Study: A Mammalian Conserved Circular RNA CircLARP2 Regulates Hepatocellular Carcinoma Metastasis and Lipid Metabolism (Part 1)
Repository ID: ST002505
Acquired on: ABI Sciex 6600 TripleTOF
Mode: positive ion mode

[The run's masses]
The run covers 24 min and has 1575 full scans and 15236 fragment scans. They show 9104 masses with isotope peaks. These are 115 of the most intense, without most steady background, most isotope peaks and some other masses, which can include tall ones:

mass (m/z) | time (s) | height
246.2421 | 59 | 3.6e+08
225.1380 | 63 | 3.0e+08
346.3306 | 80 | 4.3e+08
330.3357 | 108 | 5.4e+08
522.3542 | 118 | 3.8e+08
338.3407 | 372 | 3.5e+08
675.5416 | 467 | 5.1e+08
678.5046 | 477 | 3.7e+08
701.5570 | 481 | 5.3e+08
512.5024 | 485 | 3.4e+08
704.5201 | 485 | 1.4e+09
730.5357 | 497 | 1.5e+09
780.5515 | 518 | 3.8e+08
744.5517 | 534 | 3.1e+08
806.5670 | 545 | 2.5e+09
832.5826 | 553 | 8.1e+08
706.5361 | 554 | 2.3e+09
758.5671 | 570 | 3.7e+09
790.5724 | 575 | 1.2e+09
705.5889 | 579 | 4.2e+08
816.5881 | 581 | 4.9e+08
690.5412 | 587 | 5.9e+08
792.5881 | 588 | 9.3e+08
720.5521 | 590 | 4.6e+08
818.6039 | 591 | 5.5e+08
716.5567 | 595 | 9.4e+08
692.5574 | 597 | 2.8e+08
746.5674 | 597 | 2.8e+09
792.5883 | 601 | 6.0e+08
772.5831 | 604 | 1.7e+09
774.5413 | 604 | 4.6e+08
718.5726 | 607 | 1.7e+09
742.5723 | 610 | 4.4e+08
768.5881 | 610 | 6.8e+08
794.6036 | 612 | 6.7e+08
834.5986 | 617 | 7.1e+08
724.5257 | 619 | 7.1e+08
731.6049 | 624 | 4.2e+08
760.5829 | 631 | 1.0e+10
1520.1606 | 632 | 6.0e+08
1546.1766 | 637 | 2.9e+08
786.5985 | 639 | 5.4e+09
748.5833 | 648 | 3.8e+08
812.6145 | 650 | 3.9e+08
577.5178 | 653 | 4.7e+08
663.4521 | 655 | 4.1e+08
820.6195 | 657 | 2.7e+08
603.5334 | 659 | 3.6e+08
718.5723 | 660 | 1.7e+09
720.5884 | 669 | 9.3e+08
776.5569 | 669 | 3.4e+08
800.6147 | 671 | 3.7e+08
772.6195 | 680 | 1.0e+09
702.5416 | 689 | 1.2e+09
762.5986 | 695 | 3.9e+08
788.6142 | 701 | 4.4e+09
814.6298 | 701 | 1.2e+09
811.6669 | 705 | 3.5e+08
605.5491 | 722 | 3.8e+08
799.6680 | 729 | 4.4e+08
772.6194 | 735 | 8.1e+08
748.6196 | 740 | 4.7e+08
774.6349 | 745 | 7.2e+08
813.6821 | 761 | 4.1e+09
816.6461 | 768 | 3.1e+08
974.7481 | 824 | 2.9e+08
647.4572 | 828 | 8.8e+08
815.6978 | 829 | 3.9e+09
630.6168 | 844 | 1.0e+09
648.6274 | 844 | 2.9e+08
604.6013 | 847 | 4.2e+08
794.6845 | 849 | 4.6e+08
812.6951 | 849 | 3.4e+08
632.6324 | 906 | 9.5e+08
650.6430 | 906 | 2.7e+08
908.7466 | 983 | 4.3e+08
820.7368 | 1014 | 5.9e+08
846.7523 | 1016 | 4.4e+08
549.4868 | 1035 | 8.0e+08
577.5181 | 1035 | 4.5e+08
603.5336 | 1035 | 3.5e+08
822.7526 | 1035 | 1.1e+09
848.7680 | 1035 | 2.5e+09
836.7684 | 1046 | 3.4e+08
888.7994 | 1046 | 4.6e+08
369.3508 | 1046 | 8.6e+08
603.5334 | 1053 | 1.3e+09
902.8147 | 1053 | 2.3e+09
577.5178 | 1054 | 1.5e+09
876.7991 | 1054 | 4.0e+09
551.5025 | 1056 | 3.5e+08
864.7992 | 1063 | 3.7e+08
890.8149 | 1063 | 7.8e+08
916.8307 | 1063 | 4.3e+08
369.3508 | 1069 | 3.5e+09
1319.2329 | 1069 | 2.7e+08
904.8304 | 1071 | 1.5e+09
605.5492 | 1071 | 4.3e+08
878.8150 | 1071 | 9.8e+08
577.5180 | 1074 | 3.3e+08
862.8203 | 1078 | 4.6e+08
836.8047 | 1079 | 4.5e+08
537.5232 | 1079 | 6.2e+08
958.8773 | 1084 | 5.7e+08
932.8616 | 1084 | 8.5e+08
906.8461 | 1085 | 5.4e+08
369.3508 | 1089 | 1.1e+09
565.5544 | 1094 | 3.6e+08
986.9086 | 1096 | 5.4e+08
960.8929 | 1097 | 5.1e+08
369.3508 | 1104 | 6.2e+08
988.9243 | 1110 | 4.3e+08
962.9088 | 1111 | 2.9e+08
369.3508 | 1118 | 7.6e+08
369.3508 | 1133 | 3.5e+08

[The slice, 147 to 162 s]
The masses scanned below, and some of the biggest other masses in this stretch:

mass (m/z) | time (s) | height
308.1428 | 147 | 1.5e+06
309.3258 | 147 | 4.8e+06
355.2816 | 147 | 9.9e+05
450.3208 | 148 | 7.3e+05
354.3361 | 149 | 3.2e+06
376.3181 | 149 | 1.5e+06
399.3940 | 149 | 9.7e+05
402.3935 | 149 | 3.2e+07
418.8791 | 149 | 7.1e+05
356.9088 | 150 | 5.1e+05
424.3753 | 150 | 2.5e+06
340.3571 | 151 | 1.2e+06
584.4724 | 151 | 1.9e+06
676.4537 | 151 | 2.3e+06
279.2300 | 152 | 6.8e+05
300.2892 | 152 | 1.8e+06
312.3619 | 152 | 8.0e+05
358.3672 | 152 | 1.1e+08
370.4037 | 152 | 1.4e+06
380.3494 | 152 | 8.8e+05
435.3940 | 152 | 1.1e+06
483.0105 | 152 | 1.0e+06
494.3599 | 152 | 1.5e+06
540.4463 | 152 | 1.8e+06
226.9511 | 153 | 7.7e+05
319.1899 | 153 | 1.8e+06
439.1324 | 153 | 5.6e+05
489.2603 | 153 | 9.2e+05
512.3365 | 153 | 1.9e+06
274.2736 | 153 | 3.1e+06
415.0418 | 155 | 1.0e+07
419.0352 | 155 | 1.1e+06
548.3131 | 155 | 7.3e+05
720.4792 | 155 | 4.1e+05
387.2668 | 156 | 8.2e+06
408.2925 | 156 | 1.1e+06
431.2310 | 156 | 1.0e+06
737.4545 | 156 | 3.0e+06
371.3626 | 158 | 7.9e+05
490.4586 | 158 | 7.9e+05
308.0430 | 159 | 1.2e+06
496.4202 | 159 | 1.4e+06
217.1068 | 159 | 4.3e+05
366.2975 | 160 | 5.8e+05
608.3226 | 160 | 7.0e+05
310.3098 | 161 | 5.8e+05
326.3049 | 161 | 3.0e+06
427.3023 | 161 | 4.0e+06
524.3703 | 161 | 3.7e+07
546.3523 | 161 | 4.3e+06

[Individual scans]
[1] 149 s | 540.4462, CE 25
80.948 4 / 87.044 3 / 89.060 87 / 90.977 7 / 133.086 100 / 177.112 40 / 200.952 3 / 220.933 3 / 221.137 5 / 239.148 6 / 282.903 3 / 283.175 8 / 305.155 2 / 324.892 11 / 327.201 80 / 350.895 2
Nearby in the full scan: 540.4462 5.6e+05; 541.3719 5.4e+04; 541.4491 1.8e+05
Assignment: Tentatively CCCCCCCCCCCCCCOCCOCCOCCOCCOCCOCCOCCO or a related isomer (C28H58O8, [M+NH4]+). Estimated probability 0.59.
Peak assignments: 239.148 C10H23O6+; 283.175 C12H27O7+; 327.201 C14H31O8+

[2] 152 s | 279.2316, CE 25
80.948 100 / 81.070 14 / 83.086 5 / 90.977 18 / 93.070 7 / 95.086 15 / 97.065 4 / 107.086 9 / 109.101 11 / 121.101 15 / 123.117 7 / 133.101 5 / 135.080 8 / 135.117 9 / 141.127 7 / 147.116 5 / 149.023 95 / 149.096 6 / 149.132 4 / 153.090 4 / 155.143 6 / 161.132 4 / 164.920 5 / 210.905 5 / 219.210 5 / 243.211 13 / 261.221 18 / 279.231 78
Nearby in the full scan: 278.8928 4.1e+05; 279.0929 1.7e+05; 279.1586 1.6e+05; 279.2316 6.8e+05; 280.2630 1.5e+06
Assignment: Composition C18H31O2+; not identified further. The spectrum may be mixed.

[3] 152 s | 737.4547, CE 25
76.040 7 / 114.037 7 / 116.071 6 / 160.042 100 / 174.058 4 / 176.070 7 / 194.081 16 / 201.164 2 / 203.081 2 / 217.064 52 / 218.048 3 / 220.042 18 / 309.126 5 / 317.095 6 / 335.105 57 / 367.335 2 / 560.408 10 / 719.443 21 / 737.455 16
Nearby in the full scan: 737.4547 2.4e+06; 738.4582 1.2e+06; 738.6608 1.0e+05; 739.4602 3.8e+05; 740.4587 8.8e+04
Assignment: Low-mass fragments fit 116.071 C5H10NO2+, 76.040 C2H6NO2+.

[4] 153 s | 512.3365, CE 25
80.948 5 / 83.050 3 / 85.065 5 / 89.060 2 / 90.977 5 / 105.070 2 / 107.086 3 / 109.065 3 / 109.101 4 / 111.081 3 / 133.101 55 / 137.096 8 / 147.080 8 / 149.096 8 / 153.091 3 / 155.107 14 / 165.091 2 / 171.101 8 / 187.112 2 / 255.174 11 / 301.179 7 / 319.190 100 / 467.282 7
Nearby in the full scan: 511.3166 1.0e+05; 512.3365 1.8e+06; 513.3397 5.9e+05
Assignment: Formula candidates: C31H46NO5+, score 0.82. Under C31H46NO5+: assigned product ions: 319.190 C19H27O4+, 255.174 C18H23O+, 171.101 C9H15O3+, 155.107 C9H15O2+, 149.096 C10H13O+, 147.080 C10H11O+, 137.096 C9H13O+, 133.101 C10H13+, 109.101 C8H13+, 85.065 C5H9O+.

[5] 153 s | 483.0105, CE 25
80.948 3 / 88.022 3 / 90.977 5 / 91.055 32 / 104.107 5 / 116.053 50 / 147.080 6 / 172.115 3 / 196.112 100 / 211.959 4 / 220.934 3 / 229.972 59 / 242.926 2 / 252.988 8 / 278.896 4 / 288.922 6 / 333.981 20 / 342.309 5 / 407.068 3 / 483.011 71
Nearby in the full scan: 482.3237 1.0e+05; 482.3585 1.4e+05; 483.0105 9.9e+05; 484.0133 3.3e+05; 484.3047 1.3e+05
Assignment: Low-mass fragments fit 104.107 C5H14NO+, 91.055 C7H7+.

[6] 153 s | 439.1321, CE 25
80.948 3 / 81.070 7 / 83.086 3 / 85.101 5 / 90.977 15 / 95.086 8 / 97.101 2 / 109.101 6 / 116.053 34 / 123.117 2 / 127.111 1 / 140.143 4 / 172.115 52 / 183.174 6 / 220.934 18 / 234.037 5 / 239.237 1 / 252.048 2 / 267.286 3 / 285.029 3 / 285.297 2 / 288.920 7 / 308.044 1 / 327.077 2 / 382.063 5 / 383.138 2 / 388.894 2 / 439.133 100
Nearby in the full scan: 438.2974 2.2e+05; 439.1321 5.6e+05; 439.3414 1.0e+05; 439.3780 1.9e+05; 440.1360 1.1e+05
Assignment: Low-mass fragments fit 140.143 C9H18N+, 109.101 C8H13+, 95.086 C7H11+, 85.101 C6H13+, 83.086 C6H11+, 81.070 C6H9+.

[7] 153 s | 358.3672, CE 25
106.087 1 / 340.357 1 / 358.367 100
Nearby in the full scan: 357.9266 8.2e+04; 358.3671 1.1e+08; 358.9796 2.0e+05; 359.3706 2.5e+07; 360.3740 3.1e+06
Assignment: Composition C22H48NO2+; not identified further. Estimated probability 1.00.
Peak assignments: 340.357 C22H46NO+ (H2O lost); 358.367 precursor

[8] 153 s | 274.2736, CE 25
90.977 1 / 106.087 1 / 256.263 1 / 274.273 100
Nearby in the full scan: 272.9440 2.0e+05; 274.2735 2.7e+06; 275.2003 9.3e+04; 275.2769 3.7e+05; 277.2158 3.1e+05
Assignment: Composition C16H36NO2+; not identified further. Estimated probability 1.00.
Peak assignments: 106.087 C4H12NO2+ (C12H24 lost); 256.263 C16H34NO+ (H2O lost); 274.273 precursor

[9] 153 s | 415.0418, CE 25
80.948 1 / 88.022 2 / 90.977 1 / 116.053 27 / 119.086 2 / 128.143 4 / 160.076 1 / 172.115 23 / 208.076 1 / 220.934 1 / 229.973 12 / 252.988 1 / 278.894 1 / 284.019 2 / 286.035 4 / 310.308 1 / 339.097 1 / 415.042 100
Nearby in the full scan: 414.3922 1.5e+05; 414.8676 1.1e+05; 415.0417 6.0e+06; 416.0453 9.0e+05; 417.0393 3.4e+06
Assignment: Low-mass fragments fit 128.143 C8H18N+, 119.086 C9H11+.

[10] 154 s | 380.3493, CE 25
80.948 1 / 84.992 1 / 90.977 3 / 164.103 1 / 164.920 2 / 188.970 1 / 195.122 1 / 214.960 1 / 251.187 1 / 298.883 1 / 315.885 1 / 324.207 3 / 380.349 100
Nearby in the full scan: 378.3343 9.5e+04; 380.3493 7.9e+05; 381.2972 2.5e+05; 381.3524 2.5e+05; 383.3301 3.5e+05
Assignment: Comes out with scan 7, and together they fit one molecule, C22H47NO2, as [M+H]+ there and [M+Na]+ here. The ion is then C22H47NNaO2+.

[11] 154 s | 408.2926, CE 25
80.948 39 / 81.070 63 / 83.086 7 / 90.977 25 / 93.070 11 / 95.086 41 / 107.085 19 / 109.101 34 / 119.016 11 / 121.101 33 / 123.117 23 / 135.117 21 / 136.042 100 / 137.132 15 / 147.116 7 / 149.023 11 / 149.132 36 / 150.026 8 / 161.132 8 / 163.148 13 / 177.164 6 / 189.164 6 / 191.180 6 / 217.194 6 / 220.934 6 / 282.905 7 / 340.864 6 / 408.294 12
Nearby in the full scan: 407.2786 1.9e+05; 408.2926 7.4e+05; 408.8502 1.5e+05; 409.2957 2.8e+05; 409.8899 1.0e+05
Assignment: C24H42NO2S+; most likely C24H41NO2S as [M+H]+. No structure assigned. A better scan would help confirm this. Estimated probability 0.90.
Ranked candidates for C24H41NO2S [M+H]+: COC(=O)C(N)CSCC=C(C)CCC=C(C)CCC=C(C)CCC=C(C)C, p=0.26; COC(=O)C(CS)NCC=C(C)CCC=C(C)CCC=C(C)CCC=C(C)C, p=0.04; COC(=O)C(N)CSC(C=C(C)CCC=C(C)C)CC=C(C)CCC=C(C)C, p=0.03; something else, p=0.67
Peak assignments: 81.070 C6H9+; 83.086 C6H11+; 93.070 C7H9+; 95.086 C7H11+; 107.085 C8H11+; 109.101 C8H13+; 119.016 C4H7O2S+; 121.101 C9H13+; 123.117 C9H15+; 135.117 C10H15+; 136.042 C4H10NO2S+; 137.132 C10H17+; 147.116 C11H15+; 149.132 C11H17+; 161.132 C12H17+; 163.148 C12H19+; 177.164 C13H21+; 189.164 C14H21+; 191.180 C14H23+; 408.294 precursor

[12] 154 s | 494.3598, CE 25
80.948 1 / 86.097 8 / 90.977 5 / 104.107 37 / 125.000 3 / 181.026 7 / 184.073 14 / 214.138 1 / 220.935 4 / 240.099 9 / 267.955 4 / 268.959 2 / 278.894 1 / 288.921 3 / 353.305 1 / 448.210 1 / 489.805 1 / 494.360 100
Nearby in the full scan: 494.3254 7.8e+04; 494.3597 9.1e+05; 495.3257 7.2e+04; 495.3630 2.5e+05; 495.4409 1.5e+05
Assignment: C25H53NO6P+; most likely C25H52NO6P as [M+H]+. No structure assigned. Estimated probability 0.94.
Peak assignments: 86.097 C5H12N+; 104.107 C5H14NO+; 125.000 C2H6O4P+; 181.026 C5H10O5P+; 184.073 C5H15NO4P+; 240.099 C8H19NO5P+; 494.360 precursor

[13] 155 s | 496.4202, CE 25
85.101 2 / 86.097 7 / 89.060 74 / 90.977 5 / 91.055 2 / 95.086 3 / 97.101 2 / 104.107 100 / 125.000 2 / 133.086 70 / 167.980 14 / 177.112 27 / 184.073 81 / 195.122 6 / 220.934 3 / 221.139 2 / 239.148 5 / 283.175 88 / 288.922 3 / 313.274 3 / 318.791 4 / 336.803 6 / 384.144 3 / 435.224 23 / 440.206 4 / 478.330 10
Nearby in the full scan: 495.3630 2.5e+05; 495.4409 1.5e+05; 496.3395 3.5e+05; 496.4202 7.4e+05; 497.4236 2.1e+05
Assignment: Low-mass fragments fit 133.086 C6H13O3+, 104.107 C5H14NO+, 89.060 C4H9O2+, 86.097 C5H12N+.

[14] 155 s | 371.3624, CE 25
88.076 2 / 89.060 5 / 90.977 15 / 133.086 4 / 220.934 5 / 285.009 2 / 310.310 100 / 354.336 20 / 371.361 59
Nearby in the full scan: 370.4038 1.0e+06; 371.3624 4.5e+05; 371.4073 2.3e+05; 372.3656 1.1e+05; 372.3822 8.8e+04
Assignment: Precursor loses NH3 to 354.336. Low-mass fragments fit 89.060 C4H9O2+.

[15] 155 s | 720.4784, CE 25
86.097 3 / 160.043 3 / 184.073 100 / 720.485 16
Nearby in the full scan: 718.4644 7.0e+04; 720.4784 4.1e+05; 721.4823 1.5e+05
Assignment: Best ion formula, uncertain: C37H71NO10P+. A better scan would help confirm this. Estimated probability 0.74.
Peak assignments: 184.073 C5H15NO4P+; 720.485 precursor

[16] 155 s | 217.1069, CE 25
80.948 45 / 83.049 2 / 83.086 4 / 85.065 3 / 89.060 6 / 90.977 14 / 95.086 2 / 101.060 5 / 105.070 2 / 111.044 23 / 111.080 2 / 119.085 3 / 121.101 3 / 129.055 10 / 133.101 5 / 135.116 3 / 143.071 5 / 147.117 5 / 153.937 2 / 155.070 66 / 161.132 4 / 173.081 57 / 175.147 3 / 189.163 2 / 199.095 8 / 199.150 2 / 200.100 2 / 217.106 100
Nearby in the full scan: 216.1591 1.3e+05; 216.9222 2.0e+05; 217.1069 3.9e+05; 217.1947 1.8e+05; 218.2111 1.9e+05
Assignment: C10H17O5+; most likely C10H16O5 as [M+H]+. No structure assigned. Estimated probability 0.79.
Ranked candidates: Lactone G (AA-DEG), O=C1CCCCC(=O)OCCOCCO1 as [M+H]+, p=0.29; bis(2-hydroxyethyl) hexanedioate, O=C(CCCCC(=O)OCCO)OCCO as [M+H-H2O]+, p=0.05; something else, p=0.66
Peak assignments: 83.086 C6H11+ (C4H6O5 lost); 85.065 C5H9O+ (C5H8O4 lost); 89.060 C4H9O2+ (C6H8O3 lost); 101.060 C5H9O2+ (C5H8O3 lost); 111.044 C6H7O2+ (C4H10O3 lost); 119.085 C9H11+; 121.101 C9H13+ (CH4O5 lost); 129.055 C6H9O3+ (C4H8O2 lost); 143.071 C7H11O3+ (C3H6O2 lost); 155.070 C8H11O3+ (C2H6O2 lost); 173.081 C8H13O4+ (C2H4O lost); 217.106 precursor

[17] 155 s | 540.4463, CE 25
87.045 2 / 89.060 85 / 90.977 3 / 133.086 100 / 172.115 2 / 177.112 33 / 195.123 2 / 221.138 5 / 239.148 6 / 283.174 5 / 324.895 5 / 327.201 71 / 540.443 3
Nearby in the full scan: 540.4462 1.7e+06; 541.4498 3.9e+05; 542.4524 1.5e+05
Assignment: Tentatively CCCCCCCCCCCCCCOCCOCCOCCOCCOCCOCCOCCO or a related isomer (C28H58O8, [M+NH4]+). Estimated probability 0.60.
Peak assignments: 239.148 C10H23O6+; 327.201 C14H31O8+; 540.443 precursor

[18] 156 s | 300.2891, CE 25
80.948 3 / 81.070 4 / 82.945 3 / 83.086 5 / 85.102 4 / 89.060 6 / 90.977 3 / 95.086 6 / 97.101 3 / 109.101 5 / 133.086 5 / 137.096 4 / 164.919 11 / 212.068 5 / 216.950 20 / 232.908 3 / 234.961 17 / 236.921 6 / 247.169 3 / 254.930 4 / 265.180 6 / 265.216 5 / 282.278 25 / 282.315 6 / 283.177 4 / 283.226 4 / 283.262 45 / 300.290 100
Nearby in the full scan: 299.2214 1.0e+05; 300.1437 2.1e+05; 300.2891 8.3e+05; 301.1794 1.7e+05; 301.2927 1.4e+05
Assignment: Composition C18H38NO2+; not identified further.

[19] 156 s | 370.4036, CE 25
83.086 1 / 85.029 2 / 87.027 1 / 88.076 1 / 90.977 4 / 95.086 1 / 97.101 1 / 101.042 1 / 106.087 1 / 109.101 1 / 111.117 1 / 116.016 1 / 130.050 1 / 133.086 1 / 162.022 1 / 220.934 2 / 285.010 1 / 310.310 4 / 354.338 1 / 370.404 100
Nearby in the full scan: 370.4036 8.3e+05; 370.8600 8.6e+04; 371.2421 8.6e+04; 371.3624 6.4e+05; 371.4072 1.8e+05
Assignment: Low-mass fragments fit 133.086 C6H13O3+, 130.050 C5H8NO3+, 111.117 C8H15+, 109.101 C8H13+, 106.087 C4H12NO2+, 97.101 C7H13+, 95.086 C7H11+, 88.076 C4H10NO+, 85.029 C4H5O2+, 83.086 C6H11+.

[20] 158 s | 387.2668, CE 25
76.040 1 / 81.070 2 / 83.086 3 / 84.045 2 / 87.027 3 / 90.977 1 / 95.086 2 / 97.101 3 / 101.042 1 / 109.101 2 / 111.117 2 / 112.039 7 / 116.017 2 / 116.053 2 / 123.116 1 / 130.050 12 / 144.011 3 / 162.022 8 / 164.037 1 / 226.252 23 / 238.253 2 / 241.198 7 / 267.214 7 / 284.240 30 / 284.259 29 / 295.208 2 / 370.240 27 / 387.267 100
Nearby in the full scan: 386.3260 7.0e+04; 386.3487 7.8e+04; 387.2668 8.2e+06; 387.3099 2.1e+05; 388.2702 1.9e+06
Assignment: C20H39N2O3S+; most likely C20H38N2O3S as [M+H]+. No structure assigned. Estimated probability 0.95.
Ranked candidates for C20H38N2O3S [M+H]+: CCCCCCCCCCCCCCC1NC(C(=O)NCC(=O)O)CS1 (in silico), p=0.19; something else, p=0.81
Peak assignments: 76.040 C2H6NO2+; 81.070 C6H9+; 83.086 C6H11+; 84.045 C4H6NO+; 87.027 C4H7S+; 95.086 C7H11+; 97.101 C7H13+; 101.042 C5H9S+; 109.101 C8H13+; 111.117 C8H15+; 112.039 C5H6NO2+; 116.017 C4H6NOS+; 116.053 C5H10NS+; 130.050 C5H8NO3+; 144.011 C5H6NO2S+; 162.022 C5H8NO3S+; 226.252 C15H32N+ (C5H7NO3S lost); 238.253 C16H32N+ (C4H7NO3S lost); 241.198 C15H29S+ (C5H10N2O3 lost); 267.214 C17H31S+ (C3H8N2O3 lost); 284.259 C17H34NO2+ (C3H5NOS lost); 295.208 C18H31OS+ (C2H8N2O2 lost); 370.240 C20H36NO3S+ (NH3 lost); 387.267 precursor

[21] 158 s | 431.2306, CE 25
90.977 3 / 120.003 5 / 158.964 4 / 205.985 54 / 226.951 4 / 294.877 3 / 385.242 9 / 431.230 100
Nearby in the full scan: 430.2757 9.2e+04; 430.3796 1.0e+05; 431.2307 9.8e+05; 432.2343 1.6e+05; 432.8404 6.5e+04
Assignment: Appears at about the same time as scan 20, and the two masses fit one molecule, C20H38N2O3S, as [M+H]+ there and [M+2Na-H]+ here. From this scan alone: Formula candidates: C18H41O7P2+, score 0.36.

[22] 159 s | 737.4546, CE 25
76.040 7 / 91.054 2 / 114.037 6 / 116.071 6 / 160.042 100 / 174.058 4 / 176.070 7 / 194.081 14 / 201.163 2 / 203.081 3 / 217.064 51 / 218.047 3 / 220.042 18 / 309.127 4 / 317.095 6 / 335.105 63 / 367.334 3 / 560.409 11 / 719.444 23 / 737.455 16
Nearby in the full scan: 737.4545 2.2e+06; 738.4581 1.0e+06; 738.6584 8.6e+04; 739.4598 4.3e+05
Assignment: Low-mass fragments fit 116.071 C5H10NO2+, 76.040 C2H6NO2+. Formula candidates: C43H65N2O6S+, score 0.08.

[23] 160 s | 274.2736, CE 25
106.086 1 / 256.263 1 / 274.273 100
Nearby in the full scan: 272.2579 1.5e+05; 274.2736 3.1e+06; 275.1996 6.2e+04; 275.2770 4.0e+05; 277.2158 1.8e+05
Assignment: Composition C16H36NO2+; not identified further. A better scan would help confirm this. Estimated probability 0.98.
Peak assignments: 106.086 C4H12NO2+ (C12H24 lost); 256.263 C16H34NO+ (H2O lost); 274.273 precursor

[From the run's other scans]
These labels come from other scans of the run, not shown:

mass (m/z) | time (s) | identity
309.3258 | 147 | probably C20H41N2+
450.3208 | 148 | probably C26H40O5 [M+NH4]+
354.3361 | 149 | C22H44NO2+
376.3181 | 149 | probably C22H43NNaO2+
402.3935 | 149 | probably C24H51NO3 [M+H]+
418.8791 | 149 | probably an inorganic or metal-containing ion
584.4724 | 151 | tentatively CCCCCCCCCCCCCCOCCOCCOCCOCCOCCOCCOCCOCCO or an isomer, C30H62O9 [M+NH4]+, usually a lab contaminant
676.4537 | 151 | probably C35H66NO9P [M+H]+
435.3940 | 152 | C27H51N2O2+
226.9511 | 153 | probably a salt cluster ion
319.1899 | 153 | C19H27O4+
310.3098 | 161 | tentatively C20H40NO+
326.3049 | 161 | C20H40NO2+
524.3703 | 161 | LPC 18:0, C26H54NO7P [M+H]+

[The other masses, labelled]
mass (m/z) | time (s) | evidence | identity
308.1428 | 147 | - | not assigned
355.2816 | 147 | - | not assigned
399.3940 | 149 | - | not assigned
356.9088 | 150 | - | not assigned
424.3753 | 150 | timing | probably [M+Na]+ of the molecule that gives 402.3935 (C24H51NO3)
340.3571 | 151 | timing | probably [M+H-H2O]+ of the molecule that gives 358.3672 (C22H47NO2)
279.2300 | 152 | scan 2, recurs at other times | probably C18H31O2+ (the spectrum may be mixed) (perhaps background, or a peak's tail)
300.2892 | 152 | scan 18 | probably C18H38NO2+
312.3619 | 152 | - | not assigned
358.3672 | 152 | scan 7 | C22H48NO2+, which with 380.3494 and 340.3571 fits [M+H]+ of C22H47NO2
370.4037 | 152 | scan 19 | not assigned
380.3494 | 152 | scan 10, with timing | probably [M+Na]+ of the molecule that gives 358.3672 (C22H47NO2)
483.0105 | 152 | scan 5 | not assigned
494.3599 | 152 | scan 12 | probably C25H52NO6P [M+H]+
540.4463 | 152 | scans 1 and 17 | tentatively CCCCCCCCCCCCCCOCCOCCOCCOCCOCCOCCOCCO or an isomer, C28H58O8 [M+NH4]+, usually a lab contaminant
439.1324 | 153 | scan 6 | not assigned
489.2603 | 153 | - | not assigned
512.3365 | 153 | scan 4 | not assigned
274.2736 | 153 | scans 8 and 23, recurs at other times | C16H36NO2+ (perhaps background, or a peak's tail)
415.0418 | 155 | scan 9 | not assigned
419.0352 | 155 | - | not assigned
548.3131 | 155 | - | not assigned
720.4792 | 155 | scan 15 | tentatively C37H71NO10P+
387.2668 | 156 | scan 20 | probably C20H38N2O3S [M+H]+
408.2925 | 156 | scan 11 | probably C24H41NO2S [M+H]+
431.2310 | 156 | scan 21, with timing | probably [M+2Na-H]+ of the molecule that gives 387.2668 (C20H38N2O3S)
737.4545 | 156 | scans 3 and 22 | not assigned
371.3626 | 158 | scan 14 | not assigned
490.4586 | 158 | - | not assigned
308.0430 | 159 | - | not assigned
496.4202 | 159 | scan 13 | not assigned
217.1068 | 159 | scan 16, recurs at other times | probably C10H16O5 [M+H]+ (perhaps background, or a peak's tail)
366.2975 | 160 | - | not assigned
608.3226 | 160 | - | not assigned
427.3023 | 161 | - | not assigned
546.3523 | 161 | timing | probably [M+Na]+ of the molecule that gives 524.3703 (LPC 18:0)

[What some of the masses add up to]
- At 149 s, 2 masses probably come from one molecule, C24H51NO3: 402.3935 [M+H]+ and 424.3753 [M+Na]+.
- At 152 s, 3 masses probably come from one molecule, C22H47NO2: 358.3672 [M+H]+, 380.3494 [M+Na]+ and 340.3571 [M+H-H2O]+.
- At 156 s, 2 masses probably come from one molecule, C20H38N2O3S: 387.2668 [M+H]+ and 431.2310 [M+2Na-H]+.
- At 161 s, 2 masses probably come from one molecule, LPC 18:0 (C26H54NO7P): 524.3703 [M+H]+ and 546.3523 [M+Na]+.